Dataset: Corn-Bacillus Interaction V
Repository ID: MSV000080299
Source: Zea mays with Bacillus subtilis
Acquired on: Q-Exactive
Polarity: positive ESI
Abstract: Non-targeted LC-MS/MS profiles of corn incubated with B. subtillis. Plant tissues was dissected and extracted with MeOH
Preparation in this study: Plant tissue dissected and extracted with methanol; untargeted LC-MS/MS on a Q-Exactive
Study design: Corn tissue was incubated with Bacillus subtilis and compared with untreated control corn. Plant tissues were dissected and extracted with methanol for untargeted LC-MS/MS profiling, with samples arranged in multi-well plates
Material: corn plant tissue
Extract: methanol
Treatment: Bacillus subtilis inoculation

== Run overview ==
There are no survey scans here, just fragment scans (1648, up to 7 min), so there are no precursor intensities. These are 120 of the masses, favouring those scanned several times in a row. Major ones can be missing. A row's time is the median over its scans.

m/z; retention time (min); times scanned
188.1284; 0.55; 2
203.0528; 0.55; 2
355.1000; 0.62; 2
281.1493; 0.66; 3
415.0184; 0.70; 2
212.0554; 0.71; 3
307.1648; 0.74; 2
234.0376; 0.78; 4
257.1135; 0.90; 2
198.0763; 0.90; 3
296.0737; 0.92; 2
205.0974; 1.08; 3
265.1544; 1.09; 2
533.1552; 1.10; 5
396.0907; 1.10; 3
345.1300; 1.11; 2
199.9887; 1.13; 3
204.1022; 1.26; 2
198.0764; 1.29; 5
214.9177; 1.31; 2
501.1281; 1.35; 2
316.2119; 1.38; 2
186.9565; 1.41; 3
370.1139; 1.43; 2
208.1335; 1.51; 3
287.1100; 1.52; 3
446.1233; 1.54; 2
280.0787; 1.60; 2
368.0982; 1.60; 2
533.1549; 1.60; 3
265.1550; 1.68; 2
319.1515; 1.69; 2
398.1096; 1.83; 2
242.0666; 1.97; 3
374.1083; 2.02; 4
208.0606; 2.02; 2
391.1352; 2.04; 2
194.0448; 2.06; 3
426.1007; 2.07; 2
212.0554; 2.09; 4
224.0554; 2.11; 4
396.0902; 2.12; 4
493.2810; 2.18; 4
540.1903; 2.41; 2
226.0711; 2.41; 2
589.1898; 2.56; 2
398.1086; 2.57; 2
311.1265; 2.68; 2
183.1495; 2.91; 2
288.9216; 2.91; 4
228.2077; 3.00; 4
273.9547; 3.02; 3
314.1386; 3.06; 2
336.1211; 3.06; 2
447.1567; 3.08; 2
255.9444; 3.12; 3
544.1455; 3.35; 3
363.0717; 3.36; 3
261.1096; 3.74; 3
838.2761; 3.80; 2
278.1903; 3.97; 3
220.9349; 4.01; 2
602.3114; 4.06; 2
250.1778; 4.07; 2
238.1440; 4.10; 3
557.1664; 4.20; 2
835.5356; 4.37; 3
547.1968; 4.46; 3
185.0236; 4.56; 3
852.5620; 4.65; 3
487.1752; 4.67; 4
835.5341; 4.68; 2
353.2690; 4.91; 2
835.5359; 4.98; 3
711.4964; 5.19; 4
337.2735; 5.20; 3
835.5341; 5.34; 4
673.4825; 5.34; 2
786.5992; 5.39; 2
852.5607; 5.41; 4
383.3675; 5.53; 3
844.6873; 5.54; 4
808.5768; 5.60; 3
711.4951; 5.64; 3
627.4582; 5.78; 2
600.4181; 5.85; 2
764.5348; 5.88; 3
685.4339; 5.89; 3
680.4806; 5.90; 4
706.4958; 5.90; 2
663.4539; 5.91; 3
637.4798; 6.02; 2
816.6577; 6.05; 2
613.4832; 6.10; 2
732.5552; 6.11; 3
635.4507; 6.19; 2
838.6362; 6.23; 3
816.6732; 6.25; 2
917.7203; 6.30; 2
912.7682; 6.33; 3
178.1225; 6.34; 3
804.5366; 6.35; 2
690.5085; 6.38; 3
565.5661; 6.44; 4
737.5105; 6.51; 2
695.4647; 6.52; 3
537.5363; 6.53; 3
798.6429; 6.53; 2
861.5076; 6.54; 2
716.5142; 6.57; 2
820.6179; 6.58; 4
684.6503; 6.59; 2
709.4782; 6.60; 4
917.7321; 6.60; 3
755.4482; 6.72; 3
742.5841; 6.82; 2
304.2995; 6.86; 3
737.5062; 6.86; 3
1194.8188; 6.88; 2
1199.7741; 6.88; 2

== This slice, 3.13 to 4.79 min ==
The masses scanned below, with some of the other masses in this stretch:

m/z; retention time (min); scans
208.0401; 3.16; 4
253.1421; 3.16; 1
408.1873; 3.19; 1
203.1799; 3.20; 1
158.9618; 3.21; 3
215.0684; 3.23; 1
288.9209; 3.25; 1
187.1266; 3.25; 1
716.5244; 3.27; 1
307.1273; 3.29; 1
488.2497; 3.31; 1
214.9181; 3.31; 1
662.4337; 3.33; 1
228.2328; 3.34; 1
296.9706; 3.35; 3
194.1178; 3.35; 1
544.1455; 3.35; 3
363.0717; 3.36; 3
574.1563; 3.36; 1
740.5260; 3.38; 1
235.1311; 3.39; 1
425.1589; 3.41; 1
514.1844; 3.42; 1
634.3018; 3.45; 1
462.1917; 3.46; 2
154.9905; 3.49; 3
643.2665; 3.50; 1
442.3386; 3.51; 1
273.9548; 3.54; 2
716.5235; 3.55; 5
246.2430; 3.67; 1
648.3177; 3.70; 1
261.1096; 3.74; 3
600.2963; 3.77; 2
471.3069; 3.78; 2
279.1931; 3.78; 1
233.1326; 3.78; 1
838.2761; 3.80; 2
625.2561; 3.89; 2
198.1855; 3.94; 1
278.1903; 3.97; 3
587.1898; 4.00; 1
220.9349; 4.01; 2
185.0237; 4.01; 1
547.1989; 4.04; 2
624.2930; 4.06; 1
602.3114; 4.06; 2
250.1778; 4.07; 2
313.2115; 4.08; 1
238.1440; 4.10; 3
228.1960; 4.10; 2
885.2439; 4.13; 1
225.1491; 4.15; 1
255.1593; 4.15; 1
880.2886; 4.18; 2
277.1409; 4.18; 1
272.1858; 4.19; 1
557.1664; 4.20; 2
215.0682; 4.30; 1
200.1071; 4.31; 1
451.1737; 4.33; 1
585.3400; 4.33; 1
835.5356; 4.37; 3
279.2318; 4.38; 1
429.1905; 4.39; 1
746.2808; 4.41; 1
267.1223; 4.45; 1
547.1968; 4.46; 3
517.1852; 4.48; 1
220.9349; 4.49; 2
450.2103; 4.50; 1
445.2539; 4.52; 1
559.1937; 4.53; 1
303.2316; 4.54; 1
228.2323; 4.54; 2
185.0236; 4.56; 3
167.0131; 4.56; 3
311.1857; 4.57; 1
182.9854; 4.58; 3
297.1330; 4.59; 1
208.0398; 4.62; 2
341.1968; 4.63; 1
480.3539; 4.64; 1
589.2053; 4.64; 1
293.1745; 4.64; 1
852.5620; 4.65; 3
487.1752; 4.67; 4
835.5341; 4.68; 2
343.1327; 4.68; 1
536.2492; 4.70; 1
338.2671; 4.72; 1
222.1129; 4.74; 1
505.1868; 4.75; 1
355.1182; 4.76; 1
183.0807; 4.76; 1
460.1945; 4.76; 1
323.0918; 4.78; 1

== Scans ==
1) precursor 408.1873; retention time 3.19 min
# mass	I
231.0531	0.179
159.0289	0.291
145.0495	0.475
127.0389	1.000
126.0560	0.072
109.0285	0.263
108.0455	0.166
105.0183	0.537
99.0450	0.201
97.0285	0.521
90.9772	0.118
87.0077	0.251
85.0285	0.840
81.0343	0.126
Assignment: Ion C17H30NO10+, likely [M+NH4]+ of C17H26O10; structure open.

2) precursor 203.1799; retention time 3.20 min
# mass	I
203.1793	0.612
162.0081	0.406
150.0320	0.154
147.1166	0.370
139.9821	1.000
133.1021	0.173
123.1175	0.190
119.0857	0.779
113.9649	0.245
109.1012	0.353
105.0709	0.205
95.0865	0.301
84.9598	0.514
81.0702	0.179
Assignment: Fragment formulas: 147.1166 C11H15+, 119.0857 C9H11+. The ion is C15H23+.

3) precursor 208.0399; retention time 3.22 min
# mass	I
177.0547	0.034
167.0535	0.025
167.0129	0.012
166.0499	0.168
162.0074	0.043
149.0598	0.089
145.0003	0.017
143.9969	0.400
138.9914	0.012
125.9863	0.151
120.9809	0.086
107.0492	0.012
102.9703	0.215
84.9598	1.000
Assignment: Probably not a sample metabolite as such: calcium adduct ion, CaC7H10N3O2+.

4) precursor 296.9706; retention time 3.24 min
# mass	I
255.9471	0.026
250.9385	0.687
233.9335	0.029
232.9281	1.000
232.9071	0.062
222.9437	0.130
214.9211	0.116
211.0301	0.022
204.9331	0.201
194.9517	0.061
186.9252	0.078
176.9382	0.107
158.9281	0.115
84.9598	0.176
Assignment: Reads as inorganic or metal-containing ion.

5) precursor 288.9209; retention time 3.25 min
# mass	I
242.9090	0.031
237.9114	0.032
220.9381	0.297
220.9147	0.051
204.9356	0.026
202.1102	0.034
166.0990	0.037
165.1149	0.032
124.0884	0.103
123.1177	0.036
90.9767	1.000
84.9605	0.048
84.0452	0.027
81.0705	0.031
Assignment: Reads as inorganic or metal-containing ion.

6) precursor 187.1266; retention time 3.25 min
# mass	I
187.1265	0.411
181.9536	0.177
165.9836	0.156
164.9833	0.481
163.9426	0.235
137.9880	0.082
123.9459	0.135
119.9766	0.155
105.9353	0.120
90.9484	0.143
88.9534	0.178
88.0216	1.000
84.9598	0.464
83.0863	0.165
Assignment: Ion formula probably C9H19N2S+. Much of the strong signal is not assigned to this ion.

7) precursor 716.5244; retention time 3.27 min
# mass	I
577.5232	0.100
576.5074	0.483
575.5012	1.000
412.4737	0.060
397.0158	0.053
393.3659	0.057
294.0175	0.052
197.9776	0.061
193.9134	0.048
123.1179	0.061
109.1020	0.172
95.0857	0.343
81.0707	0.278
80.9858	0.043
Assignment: phosphatidylethanolamine; PE 34:2; C39H74NO8P; [M+H]+. Sum composition; the individual chains are not resolved.

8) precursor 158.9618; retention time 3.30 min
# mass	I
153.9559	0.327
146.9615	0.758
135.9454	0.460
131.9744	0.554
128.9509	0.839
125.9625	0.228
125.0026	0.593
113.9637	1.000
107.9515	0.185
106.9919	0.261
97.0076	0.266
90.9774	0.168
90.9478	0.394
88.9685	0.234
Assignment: Reads as salt cluster ion.

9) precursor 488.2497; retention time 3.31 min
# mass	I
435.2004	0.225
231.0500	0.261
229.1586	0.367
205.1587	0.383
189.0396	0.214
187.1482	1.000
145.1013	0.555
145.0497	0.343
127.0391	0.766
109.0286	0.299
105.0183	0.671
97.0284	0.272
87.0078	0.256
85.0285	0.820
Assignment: Ion C23H38NO10+, likely [M+NH4]+ of C23H34O10; structure open.

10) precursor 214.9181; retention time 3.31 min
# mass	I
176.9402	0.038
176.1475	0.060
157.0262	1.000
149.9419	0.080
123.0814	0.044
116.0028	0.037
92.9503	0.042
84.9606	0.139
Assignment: Reads as inorganic or metal-containing ion.

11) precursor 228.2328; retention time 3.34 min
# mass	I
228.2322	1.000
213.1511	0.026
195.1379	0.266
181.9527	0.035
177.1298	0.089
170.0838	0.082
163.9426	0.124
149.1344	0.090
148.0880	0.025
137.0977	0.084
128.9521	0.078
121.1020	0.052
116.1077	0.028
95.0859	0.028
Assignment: Ion formula probably C14H30NO+. This scan alone may not settle the call.

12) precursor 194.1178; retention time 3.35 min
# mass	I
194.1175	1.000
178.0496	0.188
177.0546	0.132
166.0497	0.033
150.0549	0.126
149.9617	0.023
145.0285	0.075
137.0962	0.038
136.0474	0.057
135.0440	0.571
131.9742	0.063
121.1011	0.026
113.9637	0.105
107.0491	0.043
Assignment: Ion C11H16NO2+, likely [M+H]+ of C11H15NO2; structure open.

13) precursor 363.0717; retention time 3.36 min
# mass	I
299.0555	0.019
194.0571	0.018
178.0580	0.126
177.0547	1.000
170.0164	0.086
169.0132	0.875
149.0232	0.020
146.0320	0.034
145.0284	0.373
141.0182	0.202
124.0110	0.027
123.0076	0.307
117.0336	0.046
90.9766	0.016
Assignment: Ion C17H15O9+, likely [M+H]+ of C17H14O9; structure open.

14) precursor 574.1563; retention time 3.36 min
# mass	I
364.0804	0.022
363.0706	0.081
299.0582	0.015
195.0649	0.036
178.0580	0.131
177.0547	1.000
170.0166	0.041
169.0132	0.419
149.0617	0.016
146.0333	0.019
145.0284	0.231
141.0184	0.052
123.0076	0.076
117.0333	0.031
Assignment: Ion formula probably C27H28NO13+.

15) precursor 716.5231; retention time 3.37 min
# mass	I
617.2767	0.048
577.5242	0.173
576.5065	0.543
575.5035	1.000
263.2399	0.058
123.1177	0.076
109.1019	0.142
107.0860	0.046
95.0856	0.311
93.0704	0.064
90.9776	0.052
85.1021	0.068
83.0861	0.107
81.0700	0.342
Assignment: Peaks explained: 575.5035 C37H67O4+, 81.0700 C6H9+. phosphatidylethanolamine; PE 34:2; C39H74NO8P; [M+H]+. Only the total of carbons and double bonds is known.

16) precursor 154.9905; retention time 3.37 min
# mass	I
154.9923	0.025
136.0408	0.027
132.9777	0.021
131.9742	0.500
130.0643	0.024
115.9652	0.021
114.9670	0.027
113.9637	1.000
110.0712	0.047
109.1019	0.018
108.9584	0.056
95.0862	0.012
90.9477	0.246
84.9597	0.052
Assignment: Reads as inorganic or metal-containing ion.

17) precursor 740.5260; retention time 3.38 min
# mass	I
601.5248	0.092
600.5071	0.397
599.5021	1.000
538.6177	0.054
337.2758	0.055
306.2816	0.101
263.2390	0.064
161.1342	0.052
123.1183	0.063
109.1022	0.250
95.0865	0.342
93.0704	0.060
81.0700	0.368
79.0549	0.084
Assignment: [M+H]+ of PE 36:4, C41H74NO8P (rule-based lipid annotation). Sum composition; the individual chains are not resolved.

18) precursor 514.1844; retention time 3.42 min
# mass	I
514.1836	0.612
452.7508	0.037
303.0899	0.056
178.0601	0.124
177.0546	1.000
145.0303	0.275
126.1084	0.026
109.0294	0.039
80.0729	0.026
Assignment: Ion C28H29NNaO7+, likely [M+Na]+ of C28H29NO7; structure open. Likely class: 2-arylbenzofuran flavonoids. Another ion of the same compound would help confirm this.

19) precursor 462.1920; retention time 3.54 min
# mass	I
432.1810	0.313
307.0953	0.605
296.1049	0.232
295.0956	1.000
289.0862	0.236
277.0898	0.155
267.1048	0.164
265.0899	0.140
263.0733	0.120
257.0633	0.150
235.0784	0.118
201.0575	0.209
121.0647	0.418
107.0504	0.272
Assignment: Assigned product ions: 432.1810 C26H26NO5+, 307.0953 C19H15O4+, 295.0956 C18H15O4+, 289.0862 C19H13O3+, 121.0647 C8H9O+. Ion C27H28NO6+, likely [M+H]+ of C27H27NO6; structure open. Likely class: 2-arylbenzofuran flavonoids.
Chance of each structure for C27H27NO6 [M+H]+: COc1cc(C=CC(=O)NCCc2ccc(O)cc2)cc2c1OC(c1ccc(O)cc1)C2CO (in silico), p=0.15; not listed, p=0.85

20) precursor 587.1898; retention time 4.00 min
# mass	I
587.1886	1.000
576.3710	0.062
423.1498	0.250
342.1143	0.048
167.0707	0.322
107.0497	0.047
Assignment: Ion C31H32NaO10+, likely [M+Na]+ of C31H32O10; structure open. Another ion of the same compound would help confirm this.

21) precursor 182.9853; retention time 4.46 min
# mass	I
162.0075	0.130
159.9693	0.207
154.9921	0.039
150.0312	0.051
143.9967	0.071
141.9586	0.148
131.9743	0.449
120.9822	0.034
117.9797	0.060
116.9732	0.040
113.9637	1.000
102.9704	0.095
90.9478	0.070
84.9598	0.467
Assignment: Reads as inorganic or metal-containing ion.

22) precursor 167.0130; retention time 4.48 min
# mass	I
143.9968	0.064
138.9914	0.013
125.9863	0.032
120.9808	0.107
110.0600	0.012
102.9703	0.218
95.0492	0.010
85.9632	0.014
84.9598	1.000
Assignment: Reads as inorganic or metal-containing ion.

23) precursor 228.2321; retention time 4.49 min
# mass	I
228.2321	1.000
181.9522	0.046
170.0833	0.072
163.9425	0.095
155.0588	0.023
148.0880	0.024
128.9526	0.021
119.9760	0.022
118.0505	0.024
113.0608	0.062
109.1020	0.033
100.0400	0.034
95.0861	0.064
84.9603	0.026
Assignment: Assigned product ions: 109.1020 C8H13+, 95.0861 C7H11+. Ion formula probably C14H30NO+.

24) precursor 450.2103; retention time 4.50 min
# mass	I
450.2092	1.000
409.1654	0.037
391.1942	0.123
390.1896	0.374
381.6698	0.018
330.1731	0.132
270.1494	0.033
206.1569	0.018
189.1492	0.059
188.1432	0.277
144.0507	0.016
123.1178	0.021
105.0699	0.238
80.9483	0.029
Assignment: Losses from the precursor: C2H4O2 to 390.1896. Fragments with one fitting formula: 105.0699 C8H9+.

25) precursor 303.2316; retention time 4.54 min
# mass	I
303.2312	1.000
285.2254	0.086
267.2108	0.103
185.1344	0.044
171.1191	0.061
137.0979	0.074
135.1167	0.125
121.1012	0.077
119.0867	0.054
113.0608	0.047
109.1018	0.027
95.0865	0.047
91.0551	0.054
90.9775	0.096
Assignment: The ion is C20H31O2+.

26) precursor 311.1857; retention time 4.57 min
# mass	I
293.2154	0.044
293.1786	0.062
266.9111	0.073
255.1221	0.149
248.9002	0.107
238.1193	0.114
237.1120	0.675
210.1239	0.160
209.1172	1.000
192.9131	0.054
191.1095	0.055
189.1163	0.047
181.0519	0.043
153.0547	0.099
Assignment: Assigned ions: 237.1120 C13H17O4+, 209.1172 C12H17O3+. Ion formula probably C17H27O5+.

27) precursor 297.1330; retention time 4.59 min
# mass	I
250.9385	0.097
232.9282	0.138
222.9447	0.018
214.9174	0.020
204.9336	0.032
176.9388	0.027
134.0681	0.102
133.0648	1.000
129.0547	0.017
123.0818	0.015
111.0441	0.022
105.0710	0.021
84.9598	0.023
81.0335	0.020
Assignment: Ion C15H21O6+, likely [M+H]+ of C15H20O6; structure open.

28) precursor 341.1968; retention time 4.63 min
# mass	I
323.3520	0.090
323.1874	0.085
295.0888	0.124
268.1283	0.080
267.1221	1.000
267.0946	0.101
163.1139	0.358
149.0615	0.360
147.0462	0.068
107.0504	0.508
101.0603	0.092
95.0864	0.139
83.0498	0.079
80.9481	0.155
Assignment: Fragments with one fitting formula: 101.0603 C5H9O2+, 83.0498 C5H7O+.

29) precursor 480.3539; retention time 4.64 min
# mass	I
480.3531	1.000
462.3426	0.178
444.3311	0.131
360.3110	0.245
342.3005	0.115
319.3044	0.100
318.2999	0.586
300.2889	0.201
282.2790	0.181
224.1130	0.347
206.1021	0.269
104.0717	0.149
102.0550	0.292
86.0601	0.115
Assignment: Ion C24H50NO8+, likely [M+H]+ of C24H49NO8; structure open. This scan alone may not settle the call.

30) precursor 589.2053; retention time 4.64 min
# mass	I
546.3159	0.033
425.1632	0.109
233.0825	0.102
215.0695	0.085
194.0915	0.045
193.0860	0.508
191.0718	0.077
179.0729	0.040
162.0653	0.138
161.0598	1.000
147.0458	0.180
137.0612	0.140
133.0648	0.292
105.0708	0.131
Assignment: Ion formula probably C31H34NaO10+.

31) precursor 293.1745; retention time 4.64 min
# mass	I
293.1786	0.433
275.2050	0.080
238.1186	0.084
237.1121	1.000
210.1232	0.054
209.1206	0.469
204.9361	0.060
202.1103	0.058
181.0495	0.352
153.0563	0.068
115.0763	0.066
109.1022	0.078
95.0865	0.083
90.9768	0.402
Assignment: Ion formula probably C17H25O4+.

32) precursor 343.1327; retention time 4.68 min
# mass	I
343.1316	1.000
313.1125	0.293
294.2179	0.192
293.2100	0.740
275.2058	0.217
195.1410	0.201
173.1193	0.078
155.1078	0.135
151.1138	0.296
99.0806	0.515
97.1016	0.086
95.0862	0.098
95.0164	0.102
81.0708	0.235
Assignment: Fragments with one fitting formula: 99.0806 C6H11O+, 97.1016 C7H13+, 95.0862 C7H11+.

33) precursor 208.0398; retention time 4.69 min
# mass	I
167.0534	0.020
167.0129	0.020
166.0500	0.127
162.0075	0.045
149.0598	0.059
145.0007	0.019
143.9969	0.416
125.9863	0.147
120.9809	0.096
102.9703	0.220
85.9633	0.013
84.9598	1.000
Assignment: Probably not a sample metabolite as such: calcium adduct ion, CaC7H10N3O2+.

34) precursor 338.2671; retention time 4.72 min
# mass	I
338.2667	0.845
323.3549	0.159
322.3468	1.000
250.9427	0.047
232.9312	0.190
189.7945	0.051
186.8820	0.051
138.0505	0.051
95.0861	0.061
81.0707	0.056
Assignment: The ion is C18H37NNaO3+. Another ion of the same compound would help confirm this. Much of the strong signal is not assigned to this ion.

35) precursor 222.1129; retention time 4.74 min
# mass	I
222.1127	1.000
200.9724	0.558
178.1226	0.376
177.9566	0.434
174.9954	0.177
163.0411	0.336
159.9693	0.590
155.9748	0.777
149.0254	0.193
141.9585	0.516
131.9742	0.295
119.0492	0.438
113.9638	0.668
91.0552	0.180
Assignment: Ion formula probably C12H16NO3+. This scan alone may not settle the call. Much of the strong signal is not assigned to this ion.

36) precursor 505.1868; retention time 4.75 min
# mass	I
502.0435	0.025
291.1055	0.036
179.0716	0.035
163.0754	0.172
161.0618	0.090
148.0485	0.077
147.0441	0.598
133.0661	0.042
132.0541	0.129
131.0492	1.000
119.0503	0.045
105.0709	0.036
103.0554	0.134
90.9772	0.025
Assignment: Ion formula probably C29H29O8+. Another ion of the same compound would help confirm this.

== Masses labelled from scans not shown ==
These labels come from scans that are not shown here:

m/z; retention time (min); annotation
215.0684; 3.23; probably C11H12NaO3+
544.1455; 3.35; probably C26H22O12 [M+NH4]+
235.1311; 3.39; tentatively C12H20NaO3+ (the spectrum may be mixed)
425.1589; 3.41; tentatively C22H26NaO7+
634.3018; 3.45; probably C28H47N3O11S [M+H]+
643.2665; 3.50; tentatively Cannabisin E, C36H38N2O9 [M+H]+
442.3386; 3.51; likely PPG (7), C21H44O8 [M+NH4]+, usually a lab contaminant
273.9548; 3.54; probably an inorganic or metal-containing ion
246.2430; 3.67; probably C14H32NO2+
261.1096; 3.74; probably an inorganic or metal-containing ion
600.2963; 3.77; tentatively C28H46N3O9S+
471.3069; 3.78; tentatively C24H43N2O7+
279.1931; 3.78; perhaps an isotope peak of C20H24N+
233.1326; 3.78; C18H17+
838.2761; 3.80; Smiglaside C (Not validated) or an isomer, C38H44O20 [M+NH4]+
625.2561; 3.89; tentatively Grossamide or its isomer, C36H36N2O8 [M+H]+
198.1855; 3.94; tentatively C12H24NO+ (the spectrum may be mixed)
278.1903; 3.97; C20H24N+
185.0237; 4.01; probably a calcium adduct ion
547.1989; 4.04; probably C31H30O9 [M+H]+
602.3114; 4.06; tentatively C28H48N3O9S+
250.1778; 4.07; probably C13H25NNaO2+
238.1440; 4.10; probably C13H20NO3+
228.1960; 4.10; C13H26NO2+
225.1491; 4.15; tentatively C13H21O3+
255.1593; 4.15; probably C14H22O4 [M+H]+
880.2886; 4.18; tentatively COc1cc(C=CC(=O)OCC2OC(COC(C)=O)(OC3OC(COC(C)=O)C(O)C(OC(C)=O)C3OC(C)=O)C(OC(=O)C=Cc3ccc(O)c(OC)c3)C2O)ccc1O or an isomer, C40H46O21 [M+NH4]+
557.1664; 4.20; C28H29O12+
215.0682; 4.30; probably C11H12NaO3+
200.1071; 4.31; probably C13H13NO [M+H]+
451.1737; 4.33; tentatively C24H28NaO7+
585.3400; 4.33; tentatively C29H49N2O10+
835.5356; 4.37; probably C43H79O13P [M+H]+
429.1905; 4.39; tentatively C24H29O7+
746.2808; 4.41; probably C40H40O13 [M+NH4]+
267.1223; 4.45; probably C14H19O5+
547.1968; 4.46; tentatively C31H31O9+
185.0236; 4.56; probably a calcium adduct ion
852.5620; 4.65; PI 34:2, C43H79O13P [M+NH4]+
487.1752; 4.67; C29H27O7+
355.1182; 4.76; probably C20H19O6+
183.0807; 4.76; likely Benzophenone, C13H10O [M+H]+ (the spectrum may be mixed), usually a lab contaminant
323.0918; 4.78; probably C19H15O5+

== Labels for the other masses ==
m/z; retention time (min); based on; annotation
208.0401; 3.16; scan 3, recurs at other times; probably a calcium adduct ion (perhaps background, or a peak's tail)
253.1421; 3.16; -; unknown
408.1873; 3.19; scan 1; probably C17H26O10 [M+NH4]+
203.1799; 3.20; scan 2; C15H23+
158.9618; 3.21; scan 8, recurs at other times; probably a salt cluster ion (perhaps background, or a peak's tail)
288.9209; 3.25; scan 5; probably an inorganic or metal-containing ion
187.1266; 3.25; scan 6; tentatively C9H19N2S+ (the spectrum may be mixed)
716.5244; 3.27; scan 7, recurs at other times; PE 34:2, C39H74NO8P [M+H]+ (perhaps background, or a peak's tail)
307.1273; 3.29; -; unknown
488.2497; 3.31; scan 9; probably C23H34O10 [M+NH4]+
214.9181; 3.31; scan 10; probably an inorganic or metal-containing ion
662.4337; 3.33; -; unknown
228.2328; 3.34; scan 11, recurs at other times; tentatively C14H30NO+ (perhaps background, or a peak's tail)
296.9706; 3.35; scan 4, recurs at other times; probably an inorganic or metal-containing ion (perhaps background, or a peak's tail)
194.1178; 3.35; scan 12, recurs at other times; probably C11H15NO2 [M+H]+ (perhaps background, or a peak's tail)
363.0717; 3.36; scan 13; probably C17H14O9 [M+H]+
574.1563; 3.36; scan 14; tentatively C27H28NO13+
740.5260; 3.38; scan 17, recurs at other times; PE 36:4, C41H74NO8P [M+H]+ (perhaps background, or a peak's tail)
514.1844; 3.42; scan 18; probably C28H29NO7 [M+Na]+
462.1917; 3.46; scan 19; probably C27H27NO6 [M+H]+
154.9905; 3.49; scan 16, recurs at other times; probably an inorganic or metal-containing ion (perhaps background, or a peak's tail)
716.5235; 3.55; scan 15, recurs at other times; PE 34:2, C39H74NO8P [M+H]+ (perhaps background, or a peak's tail)
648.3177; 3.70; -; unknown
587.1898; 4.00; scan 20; probably C31H32O10 [M+Na]+
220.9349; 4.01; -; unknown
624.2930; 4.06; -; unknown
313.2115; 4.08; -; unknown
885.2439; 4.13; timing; probably [M+Na]+ of the molecule that gives 880.2886 (C40H46O21)
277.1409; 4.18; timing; probably [M+Na]+ of the molecule that gives 255.1593 (C14H22O4)
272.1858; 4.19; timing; probably [M+NH4]+ of the molecule that gives 255.1593 (C14H22O4)
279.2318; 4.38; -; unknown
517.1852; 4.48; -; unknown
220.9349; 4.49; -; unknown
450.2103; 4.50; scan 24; unknown
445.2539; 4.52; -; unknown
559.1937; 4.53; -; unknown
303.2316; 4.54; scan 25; probably C20H31O2+
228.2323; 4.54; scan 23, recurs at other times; tentatively C14H30NO+ (perhaps background, or a peak's tail)
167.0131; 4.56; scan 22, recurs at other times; probably an inorganic or metal-containing ion (perhaps background, or a peak's tail)
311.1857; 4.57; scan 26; tentatively C17H27O5+
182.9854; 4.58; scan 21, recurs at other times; probably an inorganic or metal-containing ion (perhaps background, or a peak's tail)
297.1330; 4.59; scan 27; probably C15H20O6 [M+H]+
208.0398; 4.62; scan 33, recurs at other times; probably a calcium adduct ion (perhaps background, or a peak's tail)
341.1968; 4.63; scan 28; unknown
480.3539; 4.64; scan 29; probably C24H49NO8 [M+H]+
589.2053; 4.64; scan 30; tentatively C31H34NaO10+
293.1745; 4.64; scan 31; tentatively C17H25O4+
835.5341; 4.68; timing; probably [M+H]+ of the molecule that gives 852.5620 (PI 34:2)
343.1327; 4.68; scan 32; unknown
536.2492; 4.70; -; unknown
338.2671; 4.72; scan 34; probably C18H37NNaO3+ (the spectrum may be mixed)
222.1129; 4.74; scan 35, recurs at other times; tentatively C12H16NO3+ (the spectrum may be mixed) (perhaps background, or a peak's tail)
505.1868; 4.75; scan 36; tentatively C29H29O8+
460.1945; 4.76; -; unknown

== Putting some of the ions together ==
- At 4.15 min, 3 masses probably come from one molecule, C14H22O4: 255.1593 [M+H]+, 277.1409 [M+Na]+ and 272.1858 [M+NH4]+.
- At 4.18 min, 2 masses probably come from one molecule, tentatively COc1cc(C=CC(=O)OCC2OC(COC(C)=O)(OC3OC(COC(C)=O)C(O)C(OC(C)=O)C3OC(C)=O)C(OC(=O)C=Cc3ccc(O)c(OC)c3)C2O)ccc1O or an isomer (C40H46O21): 880.2886 [M+NH4]+ and 885.2439 [M+Na]+.
- At 4.65 min, 2 masses probably come from one molecule, PI 34:2 (C43H79O13P): 852.5620 [M+NH4]+ and 835.5341 [M+H]+.